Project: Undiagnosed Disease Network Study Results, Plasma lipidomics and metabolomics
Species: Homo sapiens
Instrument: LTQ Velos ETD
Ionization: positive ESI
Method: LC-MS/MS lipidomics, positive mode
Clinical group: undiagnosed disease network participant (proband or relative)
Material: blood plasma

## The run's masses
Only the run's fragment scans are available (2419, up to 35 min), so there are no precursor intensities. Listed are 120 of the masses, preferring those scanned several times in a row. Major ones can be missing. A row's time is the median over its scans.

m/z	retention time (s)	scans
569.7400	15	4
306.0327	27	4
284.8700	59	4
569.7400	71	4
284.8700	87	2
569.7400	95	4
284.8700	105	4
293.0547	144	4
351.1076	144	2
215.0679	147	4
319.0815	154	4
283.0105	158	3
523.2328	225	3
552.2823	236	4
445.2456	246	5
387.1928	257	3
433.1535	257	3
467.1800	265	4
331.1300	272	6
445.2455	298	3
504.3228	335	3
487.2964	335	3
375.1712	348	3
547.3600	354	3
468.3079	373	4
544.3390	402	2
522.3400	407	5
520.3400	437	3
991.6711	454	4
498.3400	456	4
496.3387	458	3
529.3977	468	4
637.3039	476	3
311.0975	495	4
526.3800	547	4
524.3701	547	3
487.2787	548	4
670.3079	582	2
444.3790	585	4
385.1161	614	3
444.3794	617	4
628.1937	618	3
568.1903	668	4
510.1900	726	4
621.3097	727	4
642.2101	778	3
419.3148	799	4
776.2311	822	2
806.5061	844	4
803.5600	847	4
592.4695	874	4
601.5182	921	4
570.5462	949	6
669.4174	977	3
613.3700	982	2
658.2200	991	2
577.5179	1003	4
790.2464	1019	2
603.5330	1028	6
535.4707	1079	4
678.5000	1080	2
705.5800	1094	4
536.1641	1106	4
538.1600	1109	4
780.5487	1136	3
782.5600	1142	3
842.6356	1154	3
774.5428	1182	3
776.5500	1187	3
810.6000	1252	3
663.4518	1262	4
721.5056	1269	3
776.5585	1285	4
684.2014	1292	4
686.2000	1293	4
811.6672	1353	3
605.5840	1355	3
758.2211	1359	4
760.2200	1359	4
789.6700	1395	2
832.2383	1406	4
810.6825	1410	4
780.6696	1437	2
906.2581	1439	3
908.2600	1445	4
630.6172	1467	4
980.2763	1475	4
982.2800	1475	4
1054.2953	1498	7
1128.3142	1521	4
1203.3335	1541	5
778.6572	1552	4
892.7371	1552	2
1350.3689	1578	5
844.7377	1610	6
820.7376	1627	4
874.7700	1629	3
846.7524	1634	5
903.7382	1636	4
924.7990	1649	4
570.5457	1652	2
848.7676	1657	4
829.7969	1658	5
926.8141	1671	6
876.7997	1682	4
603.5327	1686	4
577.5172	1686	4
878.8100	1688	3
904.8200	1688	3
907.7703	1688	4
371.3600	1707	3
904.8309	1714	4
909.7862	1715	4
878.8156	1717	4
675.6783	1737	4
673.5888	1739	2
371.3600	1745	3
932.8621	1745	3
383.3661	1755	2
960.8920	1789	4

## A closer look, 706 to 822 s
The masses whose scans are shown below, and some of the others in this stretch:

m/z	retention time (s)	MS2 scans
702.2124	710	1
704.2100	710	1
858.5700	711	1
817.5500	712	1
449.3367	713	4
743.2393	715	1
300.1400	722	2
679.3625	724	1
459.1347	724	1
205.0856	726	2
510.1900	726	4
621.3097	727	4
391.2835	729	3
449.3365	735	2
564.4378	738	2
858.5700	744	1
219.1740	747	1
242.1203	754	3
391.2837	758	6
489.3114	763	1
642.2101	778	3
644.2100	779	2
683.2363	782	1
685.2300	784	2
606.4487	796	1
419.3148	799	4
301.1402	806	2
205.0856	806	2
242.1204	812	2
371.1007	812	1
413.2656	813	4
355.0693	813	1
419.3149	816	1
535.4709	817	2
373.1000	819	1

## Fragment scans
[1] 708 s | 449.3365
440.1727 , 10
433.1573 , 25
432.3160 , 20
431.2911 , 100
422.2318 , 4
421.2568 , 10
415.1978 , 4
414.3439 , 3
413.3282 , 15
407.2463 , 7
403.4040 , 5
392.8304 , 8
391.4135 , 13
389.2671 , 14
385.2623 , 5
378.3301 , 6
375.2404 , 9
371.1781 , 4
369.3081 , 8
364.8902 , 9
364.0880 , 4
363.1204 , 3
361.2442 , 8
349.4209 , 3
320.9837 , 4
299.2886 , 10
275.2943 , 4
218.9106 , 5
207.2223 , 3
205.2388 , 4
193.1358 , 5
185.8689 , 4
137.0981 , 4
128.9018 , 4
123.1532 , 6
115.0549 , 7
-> Best ion formula, uncertain: C26H45N2O4+. Much of the strong signal is not assigned to this ion.

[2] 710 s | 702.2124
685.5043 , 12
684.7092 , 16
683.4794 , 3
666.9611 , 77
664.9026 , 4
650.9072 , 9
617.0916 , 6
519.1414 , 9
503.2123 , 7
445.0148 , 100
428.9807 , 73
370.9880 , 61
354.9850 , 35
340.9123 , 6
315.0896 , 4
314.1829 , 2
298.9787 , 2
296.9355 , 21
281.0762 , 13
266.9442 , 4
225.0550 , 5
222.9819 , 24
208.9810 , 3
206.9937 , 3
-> Likely siloxane background ion. This scan alone may not settle the call.

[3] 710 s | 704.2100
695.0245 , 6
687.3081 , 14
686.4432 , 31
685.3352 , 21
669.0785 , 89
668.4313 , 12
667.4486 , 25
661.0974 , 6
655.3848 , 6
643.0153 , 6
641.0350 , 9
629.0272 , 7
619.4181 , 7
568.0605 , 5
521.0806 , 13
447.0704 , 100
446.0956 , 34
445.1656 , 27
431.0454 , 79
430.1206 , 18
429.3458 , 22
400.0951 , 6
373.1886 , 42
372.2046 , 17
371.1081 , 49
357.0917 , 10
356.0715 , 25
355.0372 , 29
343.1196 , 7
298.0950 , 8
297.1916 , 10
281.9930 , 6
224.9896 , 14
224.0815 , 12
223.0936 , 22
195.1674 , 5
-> Likely siloxane background ion. This scan alone may not settle the call.

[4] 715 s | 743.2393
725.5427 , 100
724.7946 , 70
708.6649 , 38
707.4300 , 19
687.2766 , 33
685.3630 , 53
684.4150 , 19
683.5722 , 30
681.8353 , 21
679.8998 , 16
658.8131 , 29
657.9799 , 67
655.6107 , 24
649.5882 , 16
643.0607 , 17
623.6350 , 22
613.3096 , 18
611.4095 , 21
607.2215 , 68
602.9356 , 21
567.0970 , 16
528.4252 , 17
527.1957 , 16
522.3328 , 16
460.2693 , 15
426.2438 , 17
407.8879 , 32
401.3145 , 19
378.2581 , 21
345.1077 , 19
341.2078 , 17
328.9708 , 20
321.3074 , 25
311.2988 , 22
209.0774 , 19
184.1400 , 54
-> Best ion formula, uncertain: C33H43O19+. This scan alone may not settle the call. Much of the strong signal is not assigned to this ion.

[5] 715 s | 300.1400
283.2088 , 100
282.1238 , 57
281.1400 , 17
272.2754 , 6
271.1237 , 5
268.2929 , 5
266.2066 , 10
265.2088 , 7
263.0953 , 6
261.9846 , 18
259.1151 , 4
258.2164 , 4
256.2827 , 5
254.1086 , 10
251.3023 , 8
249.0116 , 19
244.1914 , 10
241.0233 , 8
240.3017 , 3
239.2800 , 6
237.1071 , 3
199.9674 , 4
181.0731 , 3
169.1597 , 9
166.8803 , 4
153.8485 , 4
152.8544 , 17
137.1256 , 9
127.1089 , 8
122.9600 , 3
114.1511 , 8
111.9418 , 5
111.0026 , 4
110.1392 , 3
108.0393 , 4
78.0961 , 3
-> Best ion formula, uncertain: C10H18N7O4+. This scan alone may not settle the call. Much of the strong signal is not assigned to this ion.

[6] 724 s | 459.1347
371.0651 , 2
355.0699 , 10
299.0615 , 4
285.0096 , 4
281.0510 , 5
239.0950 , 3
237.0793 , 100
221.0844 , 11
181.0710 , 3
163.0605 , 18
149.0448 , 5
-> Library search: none. Formula candidates: C17H31O10S2+, score 0.12. Small ions: 163.0605 C6H11O5+. Often a marker: 163.0605 (hexose oxonium); isomers are possible.

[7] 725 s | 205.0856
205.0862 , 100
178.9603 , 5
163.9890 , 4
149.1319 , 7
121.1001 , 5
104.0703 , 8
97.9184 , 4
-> Best ion formula, uncertain: C12H13O3+. This scan alone may not settle the call.

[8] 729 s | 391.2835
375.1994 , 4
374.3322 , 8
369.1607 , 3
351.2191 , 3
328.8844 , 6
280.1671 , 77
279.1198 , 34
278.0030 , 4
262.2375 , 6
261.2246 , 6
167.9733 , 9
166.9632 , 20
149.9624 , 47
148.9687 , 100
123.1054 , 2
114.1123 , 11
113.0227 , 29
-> Likely formula C24H38O4 ([M+H]+, ion C24H39O4+). Much of the strong signal is not assigned to this ion.

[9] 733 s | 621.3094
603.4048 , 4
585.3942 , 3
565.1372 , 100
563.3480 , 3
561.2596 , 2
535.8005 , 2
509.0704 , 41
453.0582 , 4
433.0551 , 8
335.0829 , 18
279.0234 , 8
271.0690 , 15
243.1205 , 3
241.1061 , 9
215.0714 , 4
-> Ion formula C33H51O7P2+; adduct and structure open. This scan alone may not settle the call. Much of the strong signal is not assigned to this ion.

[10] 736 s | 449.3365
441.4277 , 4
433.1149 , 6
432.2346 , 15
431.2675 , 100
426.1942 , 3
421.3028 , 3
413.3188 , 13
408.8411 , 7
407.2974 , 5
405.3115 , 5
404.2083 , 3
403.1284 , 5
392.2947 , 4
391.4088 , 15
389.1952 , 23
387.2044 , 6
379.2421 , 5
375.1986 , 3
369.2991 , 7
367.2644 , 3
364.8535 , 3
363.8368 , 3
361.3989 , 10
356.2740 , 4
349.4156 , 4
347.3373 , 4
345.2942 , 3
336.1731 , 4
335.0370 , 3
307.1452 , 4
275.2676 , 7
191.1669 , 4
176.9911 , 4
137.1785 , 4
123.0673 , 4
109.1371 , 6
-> Best ion formula, uncertain: C26H45N2O4+. This scan alone may not settle the call. Much of the strong signal is not assigned to this ion.

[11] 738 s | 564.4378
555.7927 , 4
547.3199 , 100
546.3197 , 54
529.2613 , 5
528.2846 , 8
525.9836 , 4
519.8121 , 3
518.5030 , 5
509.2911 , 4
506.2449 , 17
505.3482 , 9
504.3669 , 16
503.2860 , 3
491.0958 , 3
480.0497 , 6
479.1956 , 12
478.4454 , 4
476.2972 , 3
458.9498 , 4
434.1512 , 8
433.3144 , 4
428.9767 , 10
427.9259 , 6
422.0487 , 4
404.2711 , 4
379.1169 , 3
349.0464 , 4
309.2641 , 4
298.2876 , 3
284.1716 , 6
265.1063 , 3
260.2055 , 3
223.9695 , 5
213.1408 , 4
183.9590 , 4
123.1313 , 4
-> Ion formula C30H63NO6P+; adduct and structure open. This scan alone may not settle the call. Much of the strong signal is not assigned to this ion.

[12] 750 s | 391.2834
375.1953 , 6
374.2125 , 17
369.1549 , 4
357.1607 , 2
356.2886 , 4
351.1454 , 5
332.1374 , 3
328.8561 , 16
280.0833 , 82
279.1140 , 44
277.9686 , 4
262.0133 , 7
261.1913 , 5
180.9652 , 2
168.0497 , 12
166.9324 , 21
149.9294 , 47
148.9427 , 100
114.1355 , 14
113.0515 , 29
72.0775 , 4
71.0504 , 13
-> Best ion formula, uncertain: C24H39O4+. This scan alone may not settle the call. Much of the strong signal is not assigned to this ion.

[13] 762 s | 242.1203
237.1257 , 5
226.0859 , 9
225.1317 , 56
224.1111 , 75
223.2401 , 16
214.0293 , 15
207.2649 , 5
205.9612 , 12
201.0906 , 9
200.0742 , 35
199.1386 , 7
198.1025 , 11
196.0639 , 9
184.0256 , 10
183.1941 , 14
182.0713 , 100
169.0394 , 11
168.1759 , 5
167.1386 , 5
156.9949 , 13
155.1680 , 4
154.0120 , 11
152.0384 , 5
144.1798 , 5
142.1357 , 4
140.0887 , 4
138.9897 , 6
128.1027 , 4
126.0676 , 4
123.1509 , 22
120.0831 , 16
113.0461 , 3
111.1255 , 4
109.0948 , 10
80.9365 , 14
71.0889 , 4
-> Best ion formula, uncertain: C12H20NO2S+. This scan alone may not settle the call. Much of the strong signal is not assigned to this ion.

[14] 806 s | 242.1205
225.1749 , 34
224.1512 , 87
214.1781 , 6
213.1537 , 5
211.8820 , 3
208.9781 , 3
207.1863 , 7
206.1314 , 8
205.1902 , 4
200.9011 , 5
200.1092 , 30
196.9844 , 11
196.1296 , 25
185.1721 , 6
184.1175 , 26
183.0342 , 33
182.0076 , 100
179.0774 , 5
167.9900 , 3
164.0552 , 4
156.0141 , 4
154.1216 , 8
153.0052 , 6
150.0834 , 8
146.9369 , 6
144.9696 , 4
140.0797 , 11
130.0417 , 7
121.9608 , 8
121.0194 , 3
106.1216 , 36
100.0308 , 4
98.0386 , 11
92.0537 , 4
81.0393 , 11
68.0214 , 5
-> Best ion formula, uncertain: C12H20NO2S+. This scan alone may not settle the call. Much of the strong signal is not assigned to this ion.

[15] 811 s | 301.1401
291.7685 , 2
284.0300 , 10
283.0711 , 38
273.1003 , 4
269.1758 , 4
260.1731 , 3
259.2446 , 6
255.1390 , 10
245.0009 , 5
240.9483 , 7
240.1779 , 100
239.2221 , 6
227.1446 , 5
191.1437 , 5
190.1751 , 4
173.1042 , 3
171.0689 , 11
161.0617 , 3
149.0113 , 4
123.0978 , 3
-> Ion formula C16H22NaO4+; adduct and structure open. Another ion of the same compound would help confirm this.

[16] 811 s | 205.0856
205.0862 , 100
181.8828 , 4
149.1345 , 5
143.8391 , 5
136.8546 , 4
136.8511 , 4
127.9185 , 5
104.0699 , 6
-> Best ion formula, uncertain: C12H13O3+. This scan alone may not settle the call.

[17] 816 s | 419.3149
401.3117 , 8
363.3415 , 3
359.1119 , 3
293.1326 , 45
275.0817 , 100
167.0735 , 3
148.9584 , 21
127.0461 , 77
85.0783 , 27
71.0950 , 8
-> Best ion formula, uncertain: C26H43O4+. This scan alone may not settle the call. Much of the strong signal is not assigned to this ion.

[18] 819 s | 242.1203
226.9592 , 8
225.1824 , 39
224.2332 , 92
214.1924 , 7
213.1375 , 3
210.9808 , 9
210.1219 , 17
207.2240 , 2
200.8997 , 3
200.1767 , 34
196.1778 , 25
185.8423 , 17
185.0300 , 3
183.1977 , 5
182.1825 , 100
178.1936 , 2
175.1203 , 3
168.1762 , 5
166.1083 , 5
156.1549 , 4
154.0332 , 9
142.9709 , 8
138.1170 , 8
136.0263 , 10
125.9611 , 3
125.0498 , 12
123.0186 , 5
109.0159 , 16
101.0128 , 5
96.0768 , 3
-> Best ion formula, uncertain: C12H20NO2S+. This scan alone may not settle the call. Much of the strong signal is not assigned to this ion.

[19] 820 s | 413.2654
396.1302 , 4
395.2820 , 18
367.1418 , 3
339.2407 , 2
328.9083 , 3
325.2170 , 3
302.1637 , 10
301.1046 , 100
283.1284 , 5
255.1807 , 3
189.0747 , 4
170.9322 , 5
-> Best ion formula, uncertain: C24H38NaO4+. Another ion of the same compound would help confirm this.

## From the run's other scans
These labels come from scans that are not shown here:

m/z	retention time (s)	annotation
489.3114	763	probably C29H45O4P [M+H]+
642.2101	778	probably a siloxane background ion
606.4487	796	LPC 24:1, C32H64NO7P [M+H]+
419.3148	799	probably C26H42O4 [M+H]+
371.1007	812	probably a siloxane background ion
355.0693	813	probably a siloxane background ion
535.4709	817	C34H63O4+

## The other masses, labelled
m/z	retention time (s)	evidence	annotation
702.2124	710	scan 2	probably a siloxane background ion
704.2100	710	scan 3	probably a siloxane background ion
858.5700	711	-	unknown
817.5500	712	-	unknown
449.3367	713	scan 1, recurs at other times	tentatively C26H45N2O4+ (the spectrum may be mixed) (perhaps background, or a peak's tail)
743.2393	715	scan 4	tentatively C33H43O19+ (the spectrum may be mixed)
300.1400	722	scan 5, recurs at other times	tentatively C10H18N7O4+ (the spectrum may be mixed) (perhaps background, or a peak's tail)
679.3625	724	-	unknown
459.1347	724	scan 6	unknown
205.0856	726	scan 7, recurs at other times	tentatively C12H13O3+ (perhaps background, or a peak's tail)
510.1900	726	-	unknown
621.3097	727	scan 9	probably C33H51O7P2+ (the spectrum may be mixed)
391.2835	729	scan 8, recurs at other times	probably C24H38O4 [M+H]+ (the spectrum may be mixed) (perhaps background, or a peak's tail)
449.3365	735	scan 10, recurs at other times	tentatively C26H45N2O4+ (the spectrum may be mixed) (perhaps background, or a peak's tail)
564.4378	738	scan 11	probably C30H63NO6P+ (the spectrum may be mixed)
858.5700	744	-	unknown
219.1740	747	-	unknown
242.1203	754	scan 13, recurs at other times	tentatively C12H20NO2S+ (the spectrum may be mixed) (perhaps background, or a peak's tail)
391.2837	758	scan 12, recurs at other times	tentatively C24H39O4+ (the spectrum may be mixed) (perhaps background, or a peak's tail)
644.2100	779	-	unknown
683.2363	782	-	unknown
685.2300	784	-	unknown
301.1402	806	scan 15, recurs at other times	probably C16H22NaO4+ (perhaps background, or a peak's tail)
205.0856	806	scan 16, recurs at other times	tentatively C12H13O3+ (perhaps background, or a peak's tail)
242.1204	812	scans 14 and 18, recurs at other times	tentatively C12H20NO2S+ (the spectrum may be mixed) (perhaps background, or a peak's tail)
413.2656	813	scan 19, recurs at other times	tentatively C24H38NaO4+ (perhaps background, or a peak's tail)
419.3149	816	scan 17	tentatively C26H43O4+ (the spectrum may be mixed)
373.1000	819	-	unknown